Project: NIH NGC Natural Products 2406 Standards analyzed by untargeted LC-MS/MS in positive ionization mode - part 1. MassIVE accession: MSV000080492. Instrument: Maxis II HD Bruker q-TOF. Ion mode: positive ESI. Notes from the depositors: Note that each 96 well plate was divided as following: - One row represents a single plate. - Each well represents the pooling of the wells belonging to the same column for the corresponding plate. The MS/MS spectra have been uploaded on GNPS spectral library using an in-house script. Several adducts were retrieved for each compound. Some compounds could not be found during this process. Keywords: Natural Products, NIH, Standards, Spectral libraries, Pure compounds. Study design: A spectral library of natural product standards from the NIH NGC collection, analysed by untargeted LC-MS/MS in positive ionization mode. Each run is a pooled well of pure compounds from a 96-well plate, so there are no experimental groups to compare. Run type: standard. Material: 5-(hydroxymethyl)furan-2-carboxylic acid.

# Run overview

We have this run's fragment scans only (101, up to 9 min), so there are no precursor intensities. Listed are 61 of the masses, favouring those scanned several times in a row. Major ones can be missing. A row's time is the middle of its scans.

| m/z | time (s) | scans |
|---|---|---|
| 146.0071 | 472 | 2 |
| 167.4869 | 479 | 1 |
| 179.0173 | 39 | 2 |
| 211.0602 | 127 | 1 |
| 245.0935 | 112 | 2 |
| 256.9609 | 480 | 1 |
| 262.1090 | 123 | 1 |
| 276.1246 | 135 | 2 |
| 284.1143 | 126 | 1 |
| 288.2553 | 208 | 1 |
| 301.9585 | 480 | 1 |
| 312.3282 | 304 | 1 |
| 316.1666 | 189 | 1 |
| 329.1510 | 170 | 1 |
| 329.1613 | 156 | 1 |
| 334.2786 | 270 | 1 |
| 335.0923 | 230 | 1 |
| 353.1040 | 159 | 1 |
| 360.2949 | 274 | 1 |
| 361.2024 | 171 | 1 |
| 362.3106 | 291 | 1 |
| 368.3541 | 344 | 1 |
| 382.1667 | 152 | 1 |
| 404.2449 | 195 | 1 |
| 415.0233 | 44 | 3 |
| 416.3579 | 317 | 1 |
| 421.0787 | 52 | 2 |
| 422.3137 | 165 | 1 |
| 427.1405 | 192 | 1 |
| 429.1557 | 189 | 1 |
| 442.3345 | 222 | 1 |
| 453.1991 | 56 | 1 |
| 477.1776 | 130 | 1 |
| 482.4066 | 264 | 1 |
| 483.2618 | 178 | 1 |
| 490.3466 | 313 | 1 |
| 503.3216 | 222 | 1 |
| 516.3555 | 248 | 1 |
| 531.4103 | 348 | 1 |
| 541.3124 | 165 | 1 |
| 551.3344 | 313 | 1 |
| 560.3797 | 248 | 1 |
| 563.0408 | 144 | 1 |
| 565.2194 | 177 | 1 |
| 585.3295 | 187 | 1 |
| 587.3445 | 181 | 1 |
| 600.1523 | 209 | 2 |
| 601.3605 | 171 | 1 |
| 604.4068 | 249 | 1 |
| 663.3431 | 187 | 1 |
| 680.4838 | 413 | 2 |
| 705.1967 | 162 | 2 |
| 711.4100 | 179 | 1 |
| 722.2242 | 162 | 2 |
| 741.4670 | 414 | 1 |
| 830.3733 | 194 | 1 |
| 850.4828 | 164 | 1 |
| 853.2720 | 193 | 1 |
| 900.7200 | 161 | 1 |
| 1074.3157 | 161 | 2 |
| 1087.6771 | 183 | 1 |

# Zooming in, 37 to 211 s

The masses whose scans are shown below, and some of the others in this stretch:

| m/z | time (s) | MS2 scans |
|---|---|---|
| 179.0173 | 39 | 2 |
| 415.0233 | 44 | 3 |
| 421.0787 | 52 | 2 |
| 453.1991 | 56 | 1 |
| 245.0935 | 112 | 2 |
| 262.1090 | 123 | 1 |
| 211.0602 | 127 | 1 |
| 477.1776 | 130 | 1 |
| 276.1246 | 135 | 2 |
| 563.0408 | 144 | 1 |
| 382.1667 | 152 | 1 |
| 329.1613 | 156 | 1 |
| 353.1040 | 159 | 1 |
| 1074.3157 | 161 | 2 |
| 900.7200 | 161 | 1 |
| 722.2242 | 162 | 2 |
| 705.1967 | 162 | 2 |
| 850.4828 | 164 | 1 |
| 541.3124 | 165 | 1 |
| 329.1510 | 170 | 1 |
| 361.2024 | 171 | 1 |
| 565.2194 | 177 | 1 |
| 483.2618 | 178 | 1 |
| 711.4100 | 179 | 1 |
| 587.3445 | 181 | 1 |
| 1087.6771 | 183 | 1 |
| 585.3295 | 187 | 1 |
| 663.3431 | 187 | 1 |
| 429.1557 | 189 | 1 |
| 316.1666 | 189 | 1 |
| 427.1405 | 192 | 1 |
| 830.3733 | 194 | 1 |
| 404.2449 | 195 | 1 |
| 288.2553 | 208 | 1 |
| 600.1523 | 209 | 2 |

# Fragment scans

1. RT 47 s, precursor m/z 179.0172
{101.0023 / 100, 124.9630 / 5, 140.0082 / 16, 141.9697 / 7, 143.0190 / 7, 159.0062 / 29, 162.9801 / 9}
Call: Tentative composition C4H12NaO2S2+. This scan alone may not settle the call.
Peak formulas, by exact mass:
101.0023: C2H6NaOS+ loss of C2H6OS

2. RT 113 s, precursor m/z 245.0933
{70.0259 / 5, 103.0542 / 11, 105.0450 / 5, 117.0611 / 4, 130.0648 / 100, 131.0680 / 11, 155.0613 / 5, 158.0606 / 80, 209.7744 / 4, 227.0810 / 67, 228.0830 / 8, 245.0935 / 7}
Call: Likely formula C13H12N2O3 ([M+H]+, ion C13H13N2O3+).
Peak formulas, by exact mass:
103.0542: C8H7+ loss of C5H6N2O3
105.0450: C6H5N2+ loss of C7H8O3
130.0648: C9H8N+ loss of C4H5NO3
155.0613: C10H7N2+ loss of C3H6O3
158.0606: C10H8NO+ loss of C3H5NO2
227.0810: C13H11N2O2+ loss of H2O
245.0935: C13H13N2O3+ precursor

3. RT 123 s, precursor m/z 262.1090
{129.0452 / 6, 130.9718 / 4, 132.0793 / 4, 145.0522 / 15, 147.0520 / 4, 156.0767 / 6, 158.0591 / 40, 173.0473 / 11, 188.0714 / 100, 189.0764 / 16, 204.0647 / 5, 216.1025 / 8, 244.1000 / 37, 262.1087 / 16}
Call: Likely formula C14H15NO4 ([M+H]+, ion C14H16NO4+).
Peak formulas, by exact mass:
132.0793: C9H10N+ loss of C5H6O4
158.0591: C10H8NO+ loss of C4H8O3
188.0714: C11H10NO2+ loss of C3H6O2
204.0647: C11H10NO3+ loss of C3H6O
216.1025: C13H14NO2+ loss of CH2O2
262.1087: C14H16NO4+ precursor

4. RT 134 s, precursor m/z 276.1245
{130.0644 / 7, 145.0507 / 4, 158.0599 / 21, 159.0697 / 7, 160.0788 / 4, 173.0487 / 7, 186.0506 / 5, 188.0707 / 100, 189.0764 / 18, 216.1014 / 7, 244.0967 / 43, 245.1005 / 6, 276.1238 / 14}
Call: Likely formula C15H17NO4 ([M+H]+, ion C15H18NO4+).
Peak formulas, by exact mass:
130.0644: C9H8N+ loss of C6H10O4
145.0507: C6H9O4+ loss of C9H9N
158.0599: C10H8NO+ loss of C5H10O3
188.0707: C11H10NO2+ loss of C4H8O2
216.1014: C13H14NO2+ loss of C2H4O2
244.0967: C14H14NO3+ loss of CH4O
276.1238: C15H18NO4+ precursor

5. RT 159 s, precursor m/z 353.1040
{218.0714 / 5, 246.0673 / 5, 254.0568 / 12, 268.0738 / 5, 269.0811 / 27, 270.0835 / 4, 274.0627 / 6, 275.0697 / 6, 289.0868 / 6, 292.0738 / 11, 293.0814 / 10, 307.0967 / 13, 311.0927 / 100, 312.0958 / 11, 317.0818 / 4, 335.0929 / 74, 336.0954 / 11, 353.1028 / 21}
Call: COc1cccc2c1C(=O)c1c(O)cc3c(c1C2=O)C(=O)CC(C)(O)C3 or a close isomer (C20H16O6, [M+H]+). Class: Angucyclines.
Peak formulas, by exact mass:
269.0811: C16H13O4+ loss of C4H4O2
275.0697: C18H11O3+ loss of C2H6O3
289.0868: C19H13O3+ loss of CH2O2 + H2O
293.0814: C18H13O4+ loss of C2H4O2
307.0967: C19H15O4+ loss of CH2O2
311.0927: C18H15O5+ loss of C2H2O
317.0818: C20H13O4+ loss of 2 H2O
335.0929: C20H15O5+ loss of H2O
353.1028: C20H17O6+ precursor
Candidates for C20H16O6 [M+H]+, with the chance of each:
COc1cccc2c1C(=O)c1c(O)cc3c(c1C2=O)C(=O)CC(C)(O)C3 (0.45)
something else (0.55)

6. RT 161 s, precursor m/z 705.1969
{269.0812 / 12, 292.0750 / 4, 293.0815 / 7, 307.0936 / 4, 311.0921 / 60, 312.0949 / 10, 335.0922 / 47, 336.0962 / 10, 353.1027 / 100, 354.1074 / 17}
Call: Appears at about the same time as scan 5, and the two masses fit one molecule, C20H16O6, as [M+H]+ there and [2M+H]+ here. So this ion is probably C40H33O12+.
Peak formulas, by exact mass:
269.0812: C16H13O4+
293.0815: C18H13O4+
307.0936: C19H15O4+
311.0921: C18H15O5+
335.0922: C20H15O5+
353.1027: C20H17O6+

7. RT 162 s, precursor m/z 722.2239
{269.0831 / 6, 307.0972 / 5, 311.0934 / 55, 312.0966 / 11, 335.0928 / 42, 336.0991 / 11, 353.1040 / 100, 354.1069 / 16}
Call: Comes out with scan 5, and the two masses fit one molecule, C20H16O6, as [M+H]+ there and [2M+NH4]+ here. [2M+NH4]+ of C20H16O6; probably COc1cccc2c1C(=O)c1c(O)cc3c(c1C2=O)C(=O)CC(C)(O)C3 or a near isomer. Class: Angucyclines. Another ion of the same compound would help confirm this.
Peak formulas, by exact mass:
307.0972: C19H15O4+
311.0934: C18H15O5+
335.0928: C20H15O5+

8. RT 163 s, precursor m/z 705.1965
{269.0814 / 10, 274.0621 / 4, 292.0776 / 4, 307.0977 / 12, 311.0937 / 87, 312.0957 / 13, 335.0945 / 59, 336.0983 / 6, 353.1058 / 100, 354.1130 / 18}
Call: Elutes with scan 5, and together they fit one molecule, C20H16O6, as [M+H]+ there and [2M+H]+ here. The ion is then C40H33O12+.
Peak formulas, by exact mass:
269.0814: C16H13O4+
307.0977: C19H15O4+

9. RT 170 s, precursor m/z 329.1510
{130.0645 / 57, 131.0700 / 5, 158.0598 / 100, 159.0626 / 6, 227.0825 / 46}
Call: Likely formula C18H20N2O4 ([M+H]+, ion C18H21N2O4+).
Peak formulas, by exact mass:
130.0645: C9H8N+ loss of C9H13NO4
158.0598: C10H8NO+ loss of C8H13NO3
227.0825: C13H11N2O2+ loss of C5H10O2
Candidates for C18H20N2O4 [M+H]+, with the chance of each:
Penipyridone C, CC(C)CC(=O)NC(=O)c1c[nH]c(C(O)c2ccccc2)cc1=O (0.06)
CC(C)CC(=O)n1cc(C(N)=O)c(=O)cc1C(O)c1ccccc1 (0.06)
something else (0.88)

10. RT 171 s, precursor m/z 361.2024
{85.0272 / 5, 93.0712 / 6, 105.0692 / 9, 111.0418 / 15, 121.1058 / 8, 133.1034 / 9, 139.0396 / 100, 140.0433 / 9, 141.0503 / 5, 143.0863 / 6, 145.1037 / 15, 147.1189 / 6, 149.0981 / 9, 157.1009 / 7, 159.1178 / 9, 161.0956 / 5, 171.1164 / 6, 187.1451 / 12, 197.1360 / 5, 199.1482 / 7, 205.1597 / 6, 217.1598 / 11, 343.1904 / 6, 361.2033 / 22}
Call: Likely formula C21H28O5 ([M+H]+, ion C21H29O5+).
Peak formulas, by exact mass:
85.0272: C4H5O2+
93.0712: C7H9+
105.0692: C8H9+
139.0396: C7H7O3+
143.0863: C11H11+
157.1009: C12H13+
159.1178: C12H15+
161.0956: C11H13O+
171.1164: C13H15+ loss of C8H14O5
199.1482: C15H19+ loss of C6H10O5
205.1597: C14H21O+ loss of C7H8O4
217.1598: C15H21O+ loss of C6H8O4
343.1904: C21H27O4+ loss of H2O
361.2033: C21H29O5+ precursor
Candidates for C21H28O5 [M+H]+, with the chance of each:
Cc1cc(=O)c2c(o1)OC1(C)CCC3C(C)(C)C(O)CC(=O)C3(C)C1C2 (0.34)
something else (0.66)

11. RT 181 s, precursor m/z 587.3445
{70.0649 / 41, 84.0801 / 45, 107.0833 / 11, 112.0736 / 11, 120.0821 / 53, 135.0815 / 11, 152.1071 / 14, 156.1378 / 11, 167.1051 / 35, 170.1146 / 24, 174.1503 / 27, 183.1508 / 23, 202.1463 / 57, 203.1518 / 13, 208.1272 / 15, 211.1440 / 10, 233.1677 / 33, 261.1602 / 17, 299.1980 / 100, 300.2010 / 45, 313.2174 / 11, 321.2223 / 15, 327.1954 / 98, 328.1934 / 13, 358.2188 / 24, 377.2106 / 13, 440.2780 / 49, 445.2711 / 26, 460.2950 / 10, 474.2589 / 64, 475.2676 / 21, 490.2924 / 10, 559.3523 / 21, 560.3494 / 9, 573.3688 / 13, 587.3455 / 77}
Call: Likely formula C31H46N4O7 ([M+H]+, ion C31H47N4O7+).
Peak formulas, by exact mass:
70.0649: C4H8N+
84.0801: C5H10N+
107.0833: C3H11N2O2+
120.0821: C8H10N+
135.0815: C9H11O+
152.1071: C9H14NO+
156.1378: C9H18NO+
174.1503: C9H20NO2+
183.1508: C10H19N2O+
208.1272: C7H18N3O4+
211.1440: C11H19N2O2+
233.1677: C14H21N2O+
261.1602: C15H21N2O2+
313.2174: C21H29O2+
321.2223: C23H29O+
328.1934: C20H26NO3+
358.2188: C18H32NO6+
460.2950: C29H38N3O2+
490.2924: C26H40N3O6+ loss of C5H7NO
559.3523: C30H47N4O6+ loss of CO
587.3455: C31H47N4O7+ precursor
Candidates for C31H46N4O7 [M+H]+, with the chance of each:
CCC(C)C1NC(=O)C(Cc2ccccc2)NC(=O)C(CCCCCC(=O)C(O)CO)NC(=O)C2CCCCN2C1=O (0.26)
CC(C)CC1NC(=O)C(Cc2ccccc2)NC(=O)C(CCCCCC(=O)C(O)CO)NC(=O)C2CCCCN2C1=O (0.08)
CCC(C)C1N=C(O)C(Cc2ccccc2)N=C(O)C(CCCCCCC(=O)C(O)CO)N=C(O)C2CCCN2C1=O (in silico) (0.03)
something else (0.63)

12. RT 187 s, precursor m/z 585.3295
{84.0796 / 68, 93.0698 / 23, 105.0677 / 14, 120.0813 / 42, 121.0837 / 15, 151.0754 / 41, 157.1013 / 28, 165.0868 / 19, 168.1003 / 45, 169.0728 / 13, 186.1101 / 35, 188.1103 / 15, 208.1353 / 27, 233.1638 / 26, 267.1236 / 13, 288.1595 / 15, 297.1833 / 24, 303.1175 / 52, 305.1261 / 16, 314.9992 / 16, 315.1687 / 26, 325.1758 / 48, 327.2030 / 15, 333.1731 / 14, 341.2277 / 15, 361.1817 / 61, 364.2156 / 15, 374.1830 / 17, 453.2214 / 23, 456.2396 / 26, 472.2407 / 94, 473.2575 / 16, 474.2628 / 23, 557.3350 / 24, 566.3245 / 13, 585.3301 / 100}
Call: Tentative composition C31H45N4O7+. Class: Carboxylic acids and derivatives.
Peak formulas, by exact mass:
84.0796: C5H10N+
93.0698: C7H9+
105.0677: C3H9N2O2+
120.0813: C8H10N+
151.0754: C9H11O2+
157.1013: C12H13+
165.0868: C5H13N2O4+
169.0728: C6H9N4O2+
208.1353: C12H18NO2+
233.1638: C14H21N2O+
288.1595: C17H22NO3+
325.1758: C16H25N2O5+
361.1817: C24H25O3+
453.2214: C29H29N2O3+
456.2396: C26H34NO6+ loss of C5H11N3O
472.2407: C25H34N3O6+ loss of C6H11NO
557.3350: C30H45N4O6+ loss of CO
585.3301: C31H45N4O7+ precursor

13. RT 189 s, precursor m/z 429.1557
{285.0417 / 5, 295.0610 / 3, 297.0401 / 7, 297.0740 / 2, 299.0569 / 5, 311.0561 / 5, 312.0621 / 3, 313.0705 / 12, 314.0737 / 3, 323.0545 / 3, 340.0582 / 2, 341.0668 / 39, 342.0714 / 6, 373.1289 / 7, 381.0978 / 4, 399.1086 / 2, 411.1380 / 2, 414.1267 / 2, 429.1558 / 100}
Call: Likely formula C23H24O8 ([M+H]+, ion C23H25O8+).
Peak formulas, by exact mass:
285.0417: C15H9O6+ loss of C8H16O2
295.0610: C17H11O5+ loss of C6H14O3
297.0401: C16H9O6+ loss of C7H16O2
297.0740: C17H13O5+ loss of C6H12O3
299.0569: C16H11O6+ loss of C7H14O2
311.0561: C17H11O6+ loss of C6H14O2
313.0705: C17H13O6+ loss of C6H12O2
341.0668: C18H13O7+ loss of C5H12O
373.1289: C20H21O7+ loss of C3H4O
381.0978: C21H17O7+
399.1086: C21H19O8+ loss of C2H6
429.1558: C23H25O8+ precursor
Candidates for C23H24O8 [M+H]+, with the chance of each:
CC(C)(O)CCc1c(O)cc(O)c2c(=O)c3cc4c(c(O)c3oc12)OC(C)(C)C1OC41 (0.10)
something else (0.90)

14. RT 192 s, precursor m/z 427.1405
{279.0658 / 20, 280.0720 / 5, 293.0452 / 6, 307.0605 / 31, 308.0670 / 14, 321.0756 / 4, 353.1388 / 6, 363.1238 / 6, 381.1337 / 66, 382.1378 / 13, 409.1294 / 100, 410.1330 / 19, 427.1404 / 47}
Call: Likely formula C23H22O8 ([M+H]+, ion C23H23O8+).
Peak formulas, by exact mass:
279.0658: C17H11O4+ loss of C6H12O4
293.0452: C17H9O5+ loss of C6H14O3
307.0605: C18H11O5+ loss of C5H12O3
321.0756: C19H13O5+ loss of C4H10O3
353.1388: C21H21O5+ loss of C2H2O3
363.1238: C22H19O5+ loss of CH2O2 + H2O
381.1337: C22H21O6+ loss of CH2O2
409.1294: C23H21O7+ loss of H2O
427.1404: C23H23O8+ precursor

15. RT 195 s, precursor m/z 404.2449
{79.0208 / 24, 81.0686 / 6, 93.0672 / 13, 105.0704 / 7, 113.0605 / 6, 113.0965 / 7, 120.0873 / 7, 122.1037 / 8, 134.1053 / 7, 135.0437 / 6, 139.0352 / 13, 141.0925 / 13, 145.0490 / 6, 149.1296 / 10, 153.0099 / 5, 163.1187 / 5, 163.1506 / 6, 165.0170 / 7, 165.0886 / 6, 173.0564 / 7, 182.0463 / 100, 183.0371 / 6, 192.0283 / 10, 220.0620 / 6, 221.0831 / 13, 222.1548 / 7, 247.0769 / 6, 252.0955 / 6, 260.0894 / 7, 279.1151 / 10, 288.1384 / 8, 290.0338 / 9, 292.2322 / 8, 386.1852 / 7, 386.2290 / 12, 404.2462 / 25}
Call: Tentative composition C23H34NO5+.
Peak formulas, by exact mass:
81.0686: C6H9+
105.0704: C8H9+
113.0605: C6H9O2+
113.0965: C7H13O+
135.0437: C8H7O2+
141.0925: C8H13O2+
145.0490: C6H9O4+
165.0170: C8H5O4+
182.0463: C8H8NO4+
192.0283: C9H6NO4+
220.0620: C11H10NO4+ loss of C12H24O
260.0894: C14H14NO4+ loss of C9H20O
288.1384: C20H18NO+
386.2290: C23H32NO4+ loss of H2O
404.2462: C23H34NO5+ precursor
Candidates for C23H33NO5 [M+H]+, with the chance of each:
CC(=CC=CC(C)C)CCCC(C)(O)CCOc1c(O)cc2c(c1O)CNC2=O (0.20)
something else (0.80)

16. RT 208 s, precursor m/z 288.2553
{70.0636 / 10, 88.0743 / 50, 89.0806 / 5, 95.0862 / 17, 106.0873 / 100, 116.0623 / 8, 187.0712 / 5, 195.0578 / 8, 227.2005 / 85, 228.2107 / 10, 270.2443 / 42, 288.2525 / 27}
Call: Lauryl diethanolamide, CCCCCCCCCCCC(=O)N(CCO)CCO or a close isomer (C16H33NO3, [M+H]+). Class: Fatty Acyls.
Peak formulas, by exact mass:
70.0636: C4H8N+
88.0743: C4H10NO+
95.0862: C7H11+
106.0873: C4H12NO2+ loss of C12H22O
227.2005: C14H27O2+ loss of C2H7NO
270.2443: C16H32NO2+ loss of H2O
288.2525: C16H34NO3+ precursor
Candidates for C16H33NO3 [M+H]+, with the chance of each:
Lauryl diethanolamide, CCCCCCCCCCCC(=O)N(CCO)CCO (0.15)
something else (0.85)

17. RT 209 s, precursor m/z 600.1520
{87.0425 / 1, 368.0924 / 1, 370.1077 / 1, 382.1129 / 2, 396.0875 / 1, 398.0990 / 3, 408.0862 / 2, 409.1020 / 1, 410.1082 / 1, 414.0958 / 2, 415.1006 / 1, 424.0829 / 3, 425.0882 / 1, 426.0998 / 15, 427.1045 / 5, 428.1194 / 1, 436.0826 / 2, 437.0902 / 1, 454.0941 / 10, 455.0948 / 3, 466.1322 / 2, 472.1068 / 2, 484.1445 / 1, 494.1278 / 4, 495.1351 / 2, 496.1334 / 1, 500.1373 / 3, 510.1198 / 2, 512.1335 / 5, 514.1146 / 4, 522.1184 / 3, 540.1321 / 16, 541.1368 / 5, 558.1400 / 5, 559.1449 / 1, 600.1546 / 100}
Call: Tentatively Duclauxamide B, CC(=O)OC1C2C(=O)c3c(C)cc(O)c4c3C1(COC4=O)c1c2c2c(C)cc(=O)c3c(O)n(CCCC(=O)O)cc(c1=O)c23 (C32H25NO11, [M+H]+).
Peak formulas, by exact mass:
87.0425: C4H7O2+
368.0924: C23H14NO4+
370.1077: C23H16NO4+
396.0875: C24H14NO5+
408.0862: C25H14NO5+ loss of C7H12O6
414.0958: C24H16NO6+ loss of C8H10O5
454.0941: C26H16NO7+ loss of C6H10O4
472.1068: C26H18NO8+ loss of C6H8O3
484.1445: C28H22NO7+ loss of C4H4O4
494.1278: C29H20NO7+ loss of C3H6O4
496.1334: C29H22NO7+ loss of C3H4O4
500.1373: C28H22NO8+ loss of C4H4O3
510.1198: C29H20NO8+ loss of C3H6O3
512.1335: C29H22NO8+ loss of C3H4O3
514.1146: C28H20NO9+ loss of C4H6O2
522.1184: C30H20NO8+ loss of C2H6O3
540.1321: C30H22NO9+ loss of C2H4O2
558.1400: C30H24NO10+ loss of C2H2O
600.1546: C32H26NO11+ precursor
Candidates for C32H25NO11 [M+H]+, with the chance of each:
Duclauxamide B, CC(=O)OC1C2C(=O)c3c(C)cc(O)c4c3C1(COC4=O)c1c2c2c(C)cc(=O)c3c(O)n(CCCC(=O)O)cc(c1=O)c23 (0.70)
something else (0.30)

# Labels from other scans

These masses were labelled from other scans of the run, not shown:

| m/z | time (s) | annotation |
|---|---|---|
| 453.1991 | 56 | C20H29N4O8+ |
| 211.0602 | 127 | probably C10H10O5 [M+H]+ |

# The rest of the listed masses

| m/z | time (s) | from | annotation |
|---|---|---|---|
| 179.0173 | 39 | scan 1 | tentatively C4H12NaO2S2+ |
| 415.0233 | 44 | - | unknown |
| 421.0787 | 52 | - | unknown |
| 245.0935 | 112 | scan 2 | probably C13H12N2O3 [M+H]+ |
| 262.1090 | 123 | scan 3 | probably C14H15NO4 [M+H]+ |
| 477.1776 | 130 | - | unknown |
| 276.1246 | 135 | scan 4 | probably C15H17NO4 [M+H]+ |
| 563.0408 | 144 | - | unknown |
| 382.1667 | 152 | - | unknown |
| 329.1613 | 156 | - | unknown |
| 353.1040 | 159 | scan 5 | COc1cccc2c1C(=O)c1c(O)cc3c(c1C2=O)C(=O)CC(C)(O)C3 or an isomer, C20H16O6 [M+H]+ |
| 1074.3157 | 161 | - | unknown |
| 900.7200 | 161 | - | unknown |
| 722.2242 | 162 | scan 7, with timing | probably [2M+NH4]+ of the molecule that gives 353.1040 (C20H16O6) |
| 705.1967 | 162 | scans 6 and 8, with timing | probably [2M+H]+ of the molecule that gives 353.1040 (C20H16O6) |
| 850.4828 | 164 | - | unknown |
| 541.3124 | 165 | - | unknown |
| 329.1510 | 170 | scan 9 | probably C18H20N2O4 [M+H]+ |
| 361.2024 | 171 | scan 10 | probably C21H28O5 [M+H]+ |
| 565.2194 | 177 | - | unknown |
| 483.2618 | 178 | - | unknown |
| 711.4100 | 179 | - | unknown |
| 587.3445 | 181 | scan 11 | probably C31H46N4O7 [M+H]+ |
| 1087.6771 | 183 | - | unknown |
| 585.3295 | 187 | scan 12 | tentatively C31H45N4O7+ |
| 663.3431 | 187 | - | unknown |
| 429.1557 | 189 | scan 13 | probably C23H24O8 [M+H]+ |
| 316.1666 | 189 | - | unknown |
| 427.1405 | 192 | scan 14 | probably C23H22O8 [M+H]+ |
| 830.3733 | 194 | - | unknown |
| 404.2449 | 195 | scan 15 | tentatively C23H34NO5+ |
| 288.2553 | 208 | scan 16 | Lauryl diethanolamide or an isomer, C16H33NO3 [M+H]+, usually a lab contaminant |
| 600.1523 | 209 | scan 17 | tentatively Duclauxamide B, C32H25NO11 [M+H]+ |

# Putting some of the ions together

- At 159 s, 3 masses probably come from one molecule, COc1cccc2c1C(=O)c1c(O)cc3c(c1C2=O)C(=O)CC(C)(O)C3 or an isomer (C20H16O6): 353.1040 [M+H]+, 705.1967 [2M+H]+ and 722.2242 [2M+NH4]+.